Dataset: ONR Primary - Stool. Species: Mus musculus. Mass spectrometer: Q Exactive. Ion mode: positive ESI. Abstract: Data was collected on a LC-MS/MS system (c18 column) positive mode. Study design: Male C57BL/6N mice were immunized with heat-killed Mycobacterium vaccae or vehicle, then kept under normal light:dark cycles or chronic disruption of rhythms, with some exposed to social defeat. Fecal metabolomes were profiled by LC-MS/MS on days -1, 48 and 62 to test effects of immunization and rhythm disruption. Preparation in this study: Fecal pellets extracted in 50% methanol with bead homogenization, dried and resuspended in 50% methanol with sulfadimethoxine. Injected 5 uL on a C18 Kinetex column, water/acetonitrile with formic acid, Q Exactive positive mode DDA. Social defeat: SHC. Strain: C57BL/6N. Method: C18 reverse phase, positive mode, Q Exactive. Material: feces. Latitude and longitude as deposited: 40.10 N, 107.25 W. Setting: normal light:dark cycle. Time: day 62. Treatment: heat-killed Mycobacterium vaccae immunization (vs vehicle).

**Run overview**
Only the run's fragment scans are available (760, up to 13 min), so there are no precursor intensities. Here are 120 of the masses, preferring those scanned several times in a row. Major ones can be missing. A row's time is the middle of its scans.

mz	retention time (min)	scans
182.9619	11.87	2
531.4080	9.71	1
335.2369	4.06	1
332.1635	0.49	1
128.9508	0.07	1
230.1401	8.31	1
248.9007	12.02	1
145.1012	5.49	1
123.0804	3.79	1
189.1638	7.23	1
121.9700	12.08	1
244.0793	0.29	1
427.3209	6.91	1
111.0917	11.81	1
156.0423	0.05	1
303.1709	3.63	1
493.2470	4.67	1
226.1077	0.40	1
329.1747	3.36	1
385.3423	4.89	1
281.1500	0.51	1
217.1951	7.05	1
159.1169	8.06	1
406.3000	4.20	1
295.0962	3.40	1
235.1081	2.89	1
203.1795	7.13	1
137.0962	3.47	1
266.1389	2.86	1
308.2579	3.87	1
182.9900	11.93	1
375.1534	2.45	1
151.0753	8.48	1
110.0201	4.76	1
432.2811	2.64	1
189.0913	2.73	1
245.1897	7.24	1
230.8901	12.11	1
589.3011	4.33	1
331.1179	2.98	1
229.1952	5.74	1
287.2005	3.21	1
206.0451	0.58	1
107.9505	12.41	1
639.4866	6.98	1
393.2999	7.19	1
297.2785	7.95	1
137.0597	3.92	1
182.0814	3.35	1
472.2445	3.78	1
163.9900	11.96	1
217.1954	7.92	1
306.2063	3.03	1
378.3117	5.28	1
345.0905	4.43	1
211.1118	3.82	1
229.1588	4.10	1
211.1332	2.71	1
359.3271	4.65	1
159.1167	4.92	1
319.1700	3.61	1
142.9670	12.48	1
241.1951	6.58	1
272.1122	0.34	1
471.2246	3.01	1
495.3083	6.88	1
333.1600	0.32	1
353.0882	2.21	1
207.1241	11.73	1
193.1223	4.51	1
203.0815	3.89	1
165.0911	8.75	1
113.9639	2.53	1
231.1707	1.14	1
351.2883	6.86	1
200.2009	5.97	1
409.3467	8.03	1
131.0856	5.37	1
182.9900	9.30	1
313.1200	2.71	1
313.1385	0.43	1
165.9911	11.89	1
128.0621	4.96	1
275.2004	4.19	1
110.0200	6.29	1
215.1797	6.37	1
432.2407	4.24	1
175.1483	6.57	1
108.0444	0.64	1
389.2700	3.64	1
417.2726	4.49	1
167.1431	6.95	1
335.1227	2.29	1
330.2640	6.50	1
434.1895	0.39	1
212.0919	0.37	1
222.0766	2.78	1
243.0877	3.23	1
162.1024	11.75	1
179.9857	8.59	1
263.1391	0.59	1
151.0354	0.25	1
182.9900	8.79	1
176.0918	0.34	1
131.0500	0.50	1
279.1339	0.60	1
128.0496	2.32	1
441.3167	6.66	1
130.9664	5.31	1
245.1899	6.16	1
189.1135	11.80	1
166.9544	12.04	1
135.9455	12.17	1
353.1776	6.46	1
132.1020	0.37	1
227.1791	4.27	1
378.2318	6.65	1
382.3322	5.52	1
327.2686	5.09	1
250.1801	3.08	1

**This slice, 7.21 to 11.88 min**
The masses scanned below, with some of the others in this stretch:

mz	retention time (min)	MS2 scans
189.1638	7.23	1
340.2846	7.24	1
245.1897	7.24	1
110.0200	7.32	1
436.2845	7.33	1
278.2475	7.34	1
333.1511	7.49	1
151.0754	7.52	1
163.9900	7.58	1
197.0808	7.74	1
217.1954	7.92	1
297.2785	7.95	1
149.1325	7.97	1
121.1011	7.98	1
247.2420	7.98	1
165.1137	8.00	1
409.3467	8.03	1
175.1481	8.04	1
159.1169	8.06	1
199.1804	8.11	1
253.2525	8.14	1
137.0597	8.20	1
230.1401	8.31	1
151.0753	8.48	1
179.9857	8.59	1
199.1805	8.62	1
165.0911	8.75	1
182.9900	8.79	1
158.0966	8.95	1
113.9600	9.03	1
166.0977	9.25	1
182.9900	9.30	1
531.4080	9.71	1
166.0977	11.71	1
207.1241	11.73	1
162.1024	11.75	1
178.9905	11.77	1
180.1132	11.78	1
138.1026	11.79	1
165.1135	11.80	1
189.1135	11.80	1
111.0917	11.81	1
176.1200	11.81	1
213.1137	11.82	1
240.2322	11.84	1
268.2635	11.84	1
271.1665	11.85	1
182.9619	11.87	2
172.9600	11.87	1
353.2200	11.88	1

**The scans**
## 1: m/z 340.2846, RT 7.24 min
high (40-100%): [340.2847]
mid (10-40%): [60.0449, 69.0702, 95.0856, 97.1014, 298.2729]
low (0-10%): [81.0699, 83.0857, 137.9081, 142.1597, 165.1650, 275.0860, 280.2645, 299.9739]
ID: The ion is C20H38NO3+. (p = 1.00).
Peak formulas, by exact mass:
  60.0449: C2H6NO+
  69.0702: C5H9+
  81.0699: C6H9+
  83.0857: C6H11+
  95.0856: C7H11+
  97.1014: C7H13+
  142.1597: C9H20N+
  165.1650: C12H21+
  280.2645: C18H34NO+
  340.2847: C20H38NO3+ (precursor)

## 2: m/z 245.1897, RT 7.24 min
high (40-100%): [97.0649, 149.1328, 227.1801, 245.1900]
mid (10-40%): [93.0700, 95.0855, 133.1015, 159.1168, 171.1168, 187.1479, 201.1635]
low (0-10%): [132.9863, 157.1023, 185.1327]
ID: The ion is C17H25O+. (p = 1.00).
Peak formulas, by exact mass:
  93.0700: C7H9+
  95.0855: C7H11+
  97.0649: C6H9O+
  133.1015: C10H13+
  149.1328: C11H17+
  157.1023: C12H13+
  159.1168: C12H15+
  171.1168: C13H15+
  185.1327: C14H17+
  187.1479: C14H19+
  201.1635: C15H21+
  227.1801: C17H23+
  245.1900: C17H25O+ (precursor)

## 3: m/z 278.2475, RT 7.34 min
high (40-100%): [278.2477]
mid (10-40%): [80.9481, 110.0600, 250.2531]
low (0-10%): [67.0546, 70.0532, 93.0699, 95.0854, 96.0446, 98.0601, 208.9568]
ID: The ion is C18H32NO+. (p = 0.99).
Peak formulas, by exact mass:
  67.0546: C5H7+
  93.0699: C7H9+
  95.0854: C7H11+
  96.0446: C5H6NO+
  98.0601: C5H8NO+
  110.0600: C6H8NO+
  250.2531: C17H32N+
  278.2477: C18H32NO+ (precursor)
Chance of each structure for C18H31NO [M+H]+:
  5-tridecyl-1H-pyrrole-2-carbaldehyde, CCCCCCCCCCCCCc1ccc(C=O)[nH]1 (0.22)
  other (0.78)

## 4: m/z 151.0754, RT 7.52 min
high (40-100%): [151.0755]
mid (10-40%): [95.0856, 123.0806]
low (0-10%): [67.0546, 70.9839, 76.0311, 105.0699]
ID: The ion is C9H11O2+. (p = 1.00).
Peak formulas, by exact mass:
  67.0546: C5H7+
  95.0856: C7H11+
  105.0699: C8H9+
  123.0806: C8H11O+
  151.0755: C9H11O2+ (precursor)

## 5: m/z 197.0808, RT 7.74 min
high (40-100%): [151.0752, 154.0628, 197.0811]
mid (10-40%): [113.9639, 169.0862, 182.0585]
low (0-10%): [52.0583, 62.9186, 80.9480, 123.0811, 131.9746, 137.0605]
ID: Likely formula C10H12O4 ([M+H]+, ion C10H13O4+). (p = 0.98).
Peak formulas, by exact mass:
  123.0811: C8H11O+
  137.0605: C8H9O2+
  151.0752: C9H11O2+
  154.0628: C8H10O3+•
  169.0862: C9H13O3+
  182.0585: C9H10O4+•
  197.0811: C10H13O4+ (precursor)
Chance of each structure for C10H12O4 [M+H]+:
  4,5-dimethoxy-3,6-dimethylcyclohexa-3,5-diene-1,2-dione, COC1=C(C)C(=O)C(=O)C(C)=C1OC (0.06)
  Aurantiogliocladin, COC1=C(OC)C(=O)C(C)=C(C)C1=O (0.06)
  other (0.88)

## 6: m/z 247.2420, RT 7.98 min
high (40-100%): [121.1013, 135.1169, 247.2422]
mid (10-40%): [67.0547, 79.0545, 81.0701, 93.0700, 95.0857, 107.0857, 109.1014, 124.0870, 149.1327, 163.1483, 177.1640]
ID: The ion is C18H31+. (p = 1.00).
Peak formulas, by exact mass:
  67.0547: C5H7+
  79.0545: C6H7+
  81.0701: C6H9+
  93.0700: C7H9+
  95.0857: C7H11+
  107.0857: C8H11+
  109.1014: C8H13+
  121.1013: C9H13+
  135.1169: C10H15+
  149.1327: C11H17+
  163.1483: C12H19+
  177.1640: C13H21+
  247.2422: C18H31+ (precursor)

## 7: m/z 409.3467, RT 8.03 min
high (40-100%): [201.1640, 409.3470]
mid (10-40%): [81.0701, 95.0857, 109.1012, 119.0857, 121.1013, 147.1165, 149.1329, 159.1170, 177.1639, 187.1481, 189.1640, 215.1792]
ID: The ion is C29H45O+. (p = 1.00).
Peak formulas, by exact mass:
  81.0701: C6H9+
  95.0857: C7H11+
  109.1012: C8H13+
  119.0857: C9H11+
  121.1013: C9H13+
  147.1165: C11H15+
  149.1329: C11H17+
  159.1170: C12H15+
  177.1639: C13H21+
  187.1481: C14H19+
  189.1640: C14H21+
  201.1640: C15H21+
  215.1792: C16H23+
  409.3470: C29H45O+ (precursor)

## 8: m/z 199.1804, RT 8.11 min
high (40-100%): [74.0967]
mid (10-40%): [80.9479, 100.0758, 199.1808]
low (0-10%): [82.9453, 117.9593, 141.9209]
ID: Likely formula C11H22N2O ([M+H]+, ion C11H23N2O+). (p = 0.98). Class: Organic carbonic acids and derivatives.
Peak formulas, by exact mass:
  74.0967: C4H12N+
  100.0758: C5H10NO+
  199.1808: C11H23N2O+ (precursor)
Chance of each structure for C11H22N2O [M+H]+:
  3-cyclohexyl-1,1-diethylurea, CCN(CC)C(=O)NC1CCCCC1 (0.27)
  other (0.73)

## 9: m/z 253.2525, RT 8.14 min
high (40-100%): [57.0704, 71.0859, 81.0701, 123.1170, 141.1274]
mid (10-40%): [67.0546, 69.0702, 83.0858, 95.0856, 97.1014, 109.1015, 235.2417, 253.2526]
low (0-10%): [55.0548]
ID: The ion is C17H33O+. (p = 1.00). Class: Fatty Acyls.
Peak formulas, by exact mass:
  55.0548: C4H7+
  57.0704: C4H9+
  67.0546: C5H7+
  69.0702: C5H9+
  71.0859: C5H11+
  81.0701: C6H9+
  83.0858: C6H11+
  95.0856: C7H11+
  97.1014: C7H13+
  109.1015: C8H13+
  123.1170: C9H15+
  141.1274: C9H17O+
  235.2417: C17H31+
  253.2526: C17H33O+ (precursor)

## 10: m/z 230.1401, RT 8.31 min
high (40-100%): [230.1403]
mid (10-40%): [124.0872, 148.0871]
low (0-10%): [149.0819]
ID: The ion is C12H16N5+. (p = 0.98).
Peak formulas, by exact mass:
  124.0872: C6H10N3+
  148.0871: C8H10N3+
  149.0819: C7H9N4+
  230.1403: C12H16N5+ (precursor)

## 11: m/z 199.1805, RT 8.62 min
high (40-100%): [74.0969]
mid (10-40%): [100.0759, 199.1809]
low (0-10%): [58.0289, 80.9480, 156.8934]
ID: Likely formula C11H22N2O ([M+H]+, ion C11H23N2O+). (p = 0.94). Class: Organic carbonic acids and derivatives.
Peak formulas, by exact mass:
  58.0289: C2H4NO+
  74.0969: C4H12N+
  100.0759: C5H10NO+
  199.1809: C11H23N2O+ (precursor)
Chance of each structure for C11H22N2O [M+H]+:
  3-cyclohexyl-1,1-diethylurea, CCN(CC)C(=O)NC1CCCCC1 (0.42)
  3-cyclohexyl-1-methyl-1-propylurea, CCCN(C)C(=O)NC1CCCCC1 (0.04)
  other (0.54)

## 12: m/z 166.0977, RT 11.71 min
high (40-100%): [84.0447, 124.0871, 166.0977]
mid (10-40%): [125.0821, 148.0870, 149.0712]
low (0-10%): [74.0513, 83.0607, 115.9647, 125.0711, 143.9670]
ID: The ion is C8H12N3O+. (p = 1.00).
Peak formulas, by exact mass:
  83.0607: C4H7N2+
  84.0447: C4H6NO+
  124.0871: C6H10N3+
  125.0711: C6H9N2O+
  148.0870: C8H10N3+
  149.0712: C8H9N2O+
  166.0977: C8H12N3O+ (precursor)

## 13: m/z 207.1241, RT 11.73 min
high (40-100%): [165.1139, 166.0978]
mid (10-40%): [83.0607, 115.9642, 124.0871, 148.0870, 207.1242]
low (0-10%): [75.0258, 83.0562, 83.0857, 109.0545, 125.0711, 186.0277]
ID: The ion is C10H15N4O+. (p = 0.95).
Peak formulas, by exact mass:
  83.0607: C4H7N2+
  124.0871: C6H10N3+
  125.0711: C6H9N2O+
  148.0870: C8H10N3+
  165.1139: C8H13N4+
  166.0978: C8H12N3O+
  207.1242: C10H15N4O+ (precursor)

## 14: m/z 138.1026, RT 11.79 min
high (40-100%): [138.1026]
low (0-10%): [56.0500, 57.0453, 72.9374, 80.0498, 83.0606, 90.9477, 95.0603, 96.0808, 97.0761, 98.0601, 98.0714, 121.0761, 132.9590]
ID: The ion is C7H12N3+. (p = 1.00).
Peak formulas, by exact mass:
  56.0500: C3H6N+
  57.0453: C2H5N2+
  80.0498: C5H6N+
  83.0606: C4H7N2+
  95.0603: C5H7N2+
  96.0808: C6H10N+
  97.0761: C5H9N2+
  98.0714: C4H8N3+
  121.0761: C7H9N2+
  138.1026: C7H12N3+ (precursor)

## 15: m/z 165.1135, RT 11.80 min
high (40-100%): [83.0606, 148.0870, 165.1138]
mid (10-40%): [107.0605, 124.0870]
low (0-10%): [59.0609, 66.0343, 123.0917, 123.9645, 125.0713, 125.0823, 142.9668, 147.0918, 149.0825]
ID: The ion is C8H13N4+. (p = 1.00).
Peak formulas, by exact mass:
  59.0609: C2H7N2+
  66.0343: C4H4N+
  83.0606: C4H7N2+
  107.0605: C6H7N2+
  123.0917: C7H11N2+
  124.0870: C6H10N3+
  125.0823: C5H9N4+
  148.0870: C8H10N3+
  165.1138: C8H13N4+ (precursor)

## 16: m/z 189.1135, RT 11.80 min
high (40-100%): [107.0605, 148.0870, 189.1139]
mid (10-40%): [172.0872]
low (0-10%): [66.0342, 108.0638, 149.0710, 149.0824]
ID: The ion is C10H13N4+. (p = 0.99).
Peak formulas, by exact mass:
  66.0342: C4H4N+
  107.0605: C6H7N2+
  148.0870: C8H10N3+
  172.0872: C10H10N3+
  189.1139: C10H13N4+ (precursor)

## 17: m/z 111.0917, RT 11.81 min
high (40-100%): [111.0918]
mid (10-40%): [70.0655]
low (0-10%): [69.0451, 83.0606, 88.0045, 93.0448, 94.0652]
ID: The ion is C6H11N2+. (p = 1.00).
Peak formulas, by exact mass:
  69.0451: C3H5N2+
  70.0655: C4H8N+
  83.0606: C4H7N2+
  111.0918: C6H11N2+ (precursor)

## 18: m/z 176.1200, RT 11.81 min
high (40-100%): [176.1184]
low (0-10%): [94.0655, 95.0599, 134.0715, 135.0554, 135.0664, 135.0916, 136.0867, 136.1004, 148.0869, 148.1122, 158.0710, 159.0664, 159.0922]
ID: The ion is C10H14N3+. (p = 0.91).
Peak formulas, by exact mass:
  94.0655: C6H8N+
  95.0599: C5H7N2+
  134.0715: C7H8N3+
  135.0916: C8H11N2+
  136.0867: C7H10N3+
  136.1004: C8H12N2+•
  148.0869: C8H10N3+
  159.0922: C10H11N2+
  176.1184: C10H14N3+ (precursor)

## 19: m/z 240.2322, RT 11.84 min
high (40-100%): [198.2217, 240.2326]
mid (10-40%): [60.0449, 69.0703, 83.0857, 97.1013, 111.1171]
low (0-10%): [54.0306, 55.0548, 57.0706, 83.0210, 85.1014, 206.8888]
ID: The ion is C15H30NO+. (p = 1.00).
Peak formulas, by exact mass:
  55.0548: C4H7+
  57.0706: C4H9+
  60.0449: C2H6NO+
  69.0703: C5H9+
  83.0857: C6H11+
  85.1014: C6H13+
  97.1013: C7H13+
  111.1171: C8H15+
  198.2217: C13H28N+
  240.2326: C15H30NO+ (precursor)

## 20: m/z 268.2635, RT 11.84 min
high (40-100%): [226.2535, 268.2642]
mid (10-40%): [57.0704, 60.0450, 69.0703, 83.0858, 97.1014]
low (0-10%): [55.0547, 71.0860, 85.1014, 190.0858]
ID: The ion is C17H34NO+. (p = 1.00).
Peak formulas, by exact mass:
  55.0547: C4H7+
  57.0704: C4H9+
  60.0450: C2H6NO+
  69.0703: C5H9+
  71.0860: C5H11+
  83.0858: C6H11+
  85.1014: C6H13+
  97.1014: C7H13+
  226.2535: C15H32N+
  268.2642: C17H34NO+ (precursor)

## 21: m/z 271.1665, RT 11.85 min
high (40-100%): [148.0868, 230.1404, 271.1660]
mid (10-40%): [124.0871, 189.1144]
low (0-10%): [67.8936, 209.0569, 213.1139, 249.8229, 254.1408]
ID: Tentative composition C14H19N6+. (p = 0.58).
Peak formulas, by exact mass:
  124.0871: C6H10N3+
  148.0868: C8H10N3+
  189.1144: C10H13N4+
  213.1139: C12H13N4+
  230.1404: C12H16N5+
  254.1408: C14H16N5+
  271.1660: C14H19N6+ (precursor)

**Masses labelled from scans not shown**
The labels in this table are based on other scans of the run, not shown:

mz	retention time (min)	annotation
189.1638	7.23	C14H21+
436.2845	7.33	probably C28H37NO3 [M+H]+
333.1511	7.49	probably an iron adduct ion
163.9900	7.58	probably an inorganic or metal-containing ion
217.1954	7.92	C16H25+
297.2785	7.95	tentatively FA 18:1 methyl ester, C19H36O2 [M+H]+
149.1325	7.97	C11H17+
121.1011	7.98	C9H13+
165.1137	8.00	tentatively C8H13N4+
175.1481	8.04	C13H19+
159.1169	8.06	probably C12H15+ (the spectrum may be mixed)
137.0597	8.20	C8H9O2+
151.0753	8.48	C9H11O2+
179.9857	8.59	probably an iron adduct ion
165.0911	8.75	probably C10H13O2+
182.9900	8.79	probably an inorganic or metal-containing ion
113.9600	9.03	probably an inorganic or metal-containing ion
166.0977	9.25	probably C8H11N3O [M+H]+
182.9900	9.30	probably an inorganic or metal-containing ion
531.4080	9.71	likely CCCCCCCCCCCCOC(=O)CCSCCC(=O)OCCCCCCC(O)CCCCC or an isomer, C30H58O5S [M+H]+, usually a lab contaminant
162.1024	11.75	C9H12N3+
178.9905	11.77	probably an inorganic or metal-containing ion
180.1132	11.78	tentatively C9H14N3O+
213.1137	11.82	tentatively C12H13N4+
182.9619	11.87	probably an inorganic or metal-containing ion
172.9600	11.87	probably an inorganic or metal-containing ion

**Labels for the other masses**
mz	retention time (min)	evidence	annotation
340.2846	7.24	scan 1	C20H38NO3+
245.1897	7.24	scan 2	C17H25O+
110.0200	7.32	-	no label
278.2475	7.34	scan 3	C18H32NO+
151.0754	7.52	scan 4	C9H11O2+
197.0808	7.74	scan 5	probably C10H12O4 [M+H]+
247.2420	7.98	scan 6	C18H31+
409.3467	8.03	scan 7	C29H45O+
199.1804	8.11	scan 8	probably C11H22N2O [M+H]+
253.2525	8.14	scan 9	C17H33O+
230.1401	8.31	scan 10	C12H16N5+
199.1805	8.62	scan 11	probably C11H22N2O [M+H]+
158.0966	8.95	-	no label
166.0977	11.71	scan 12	C8H12N3O+
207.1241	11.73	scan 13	C10H15N4O+
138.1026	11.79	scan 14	C7H12N3+
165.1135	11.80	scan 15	C8H13N4+
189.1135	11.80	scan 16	C10H13N4+
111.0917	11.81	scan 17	C6H11N2+
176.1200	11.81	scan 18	C10H14N3+
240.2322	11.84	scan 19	C15H30NO+
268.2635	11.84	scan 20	C17H34NO+
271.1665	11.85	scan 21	tentatively C14H19N6+
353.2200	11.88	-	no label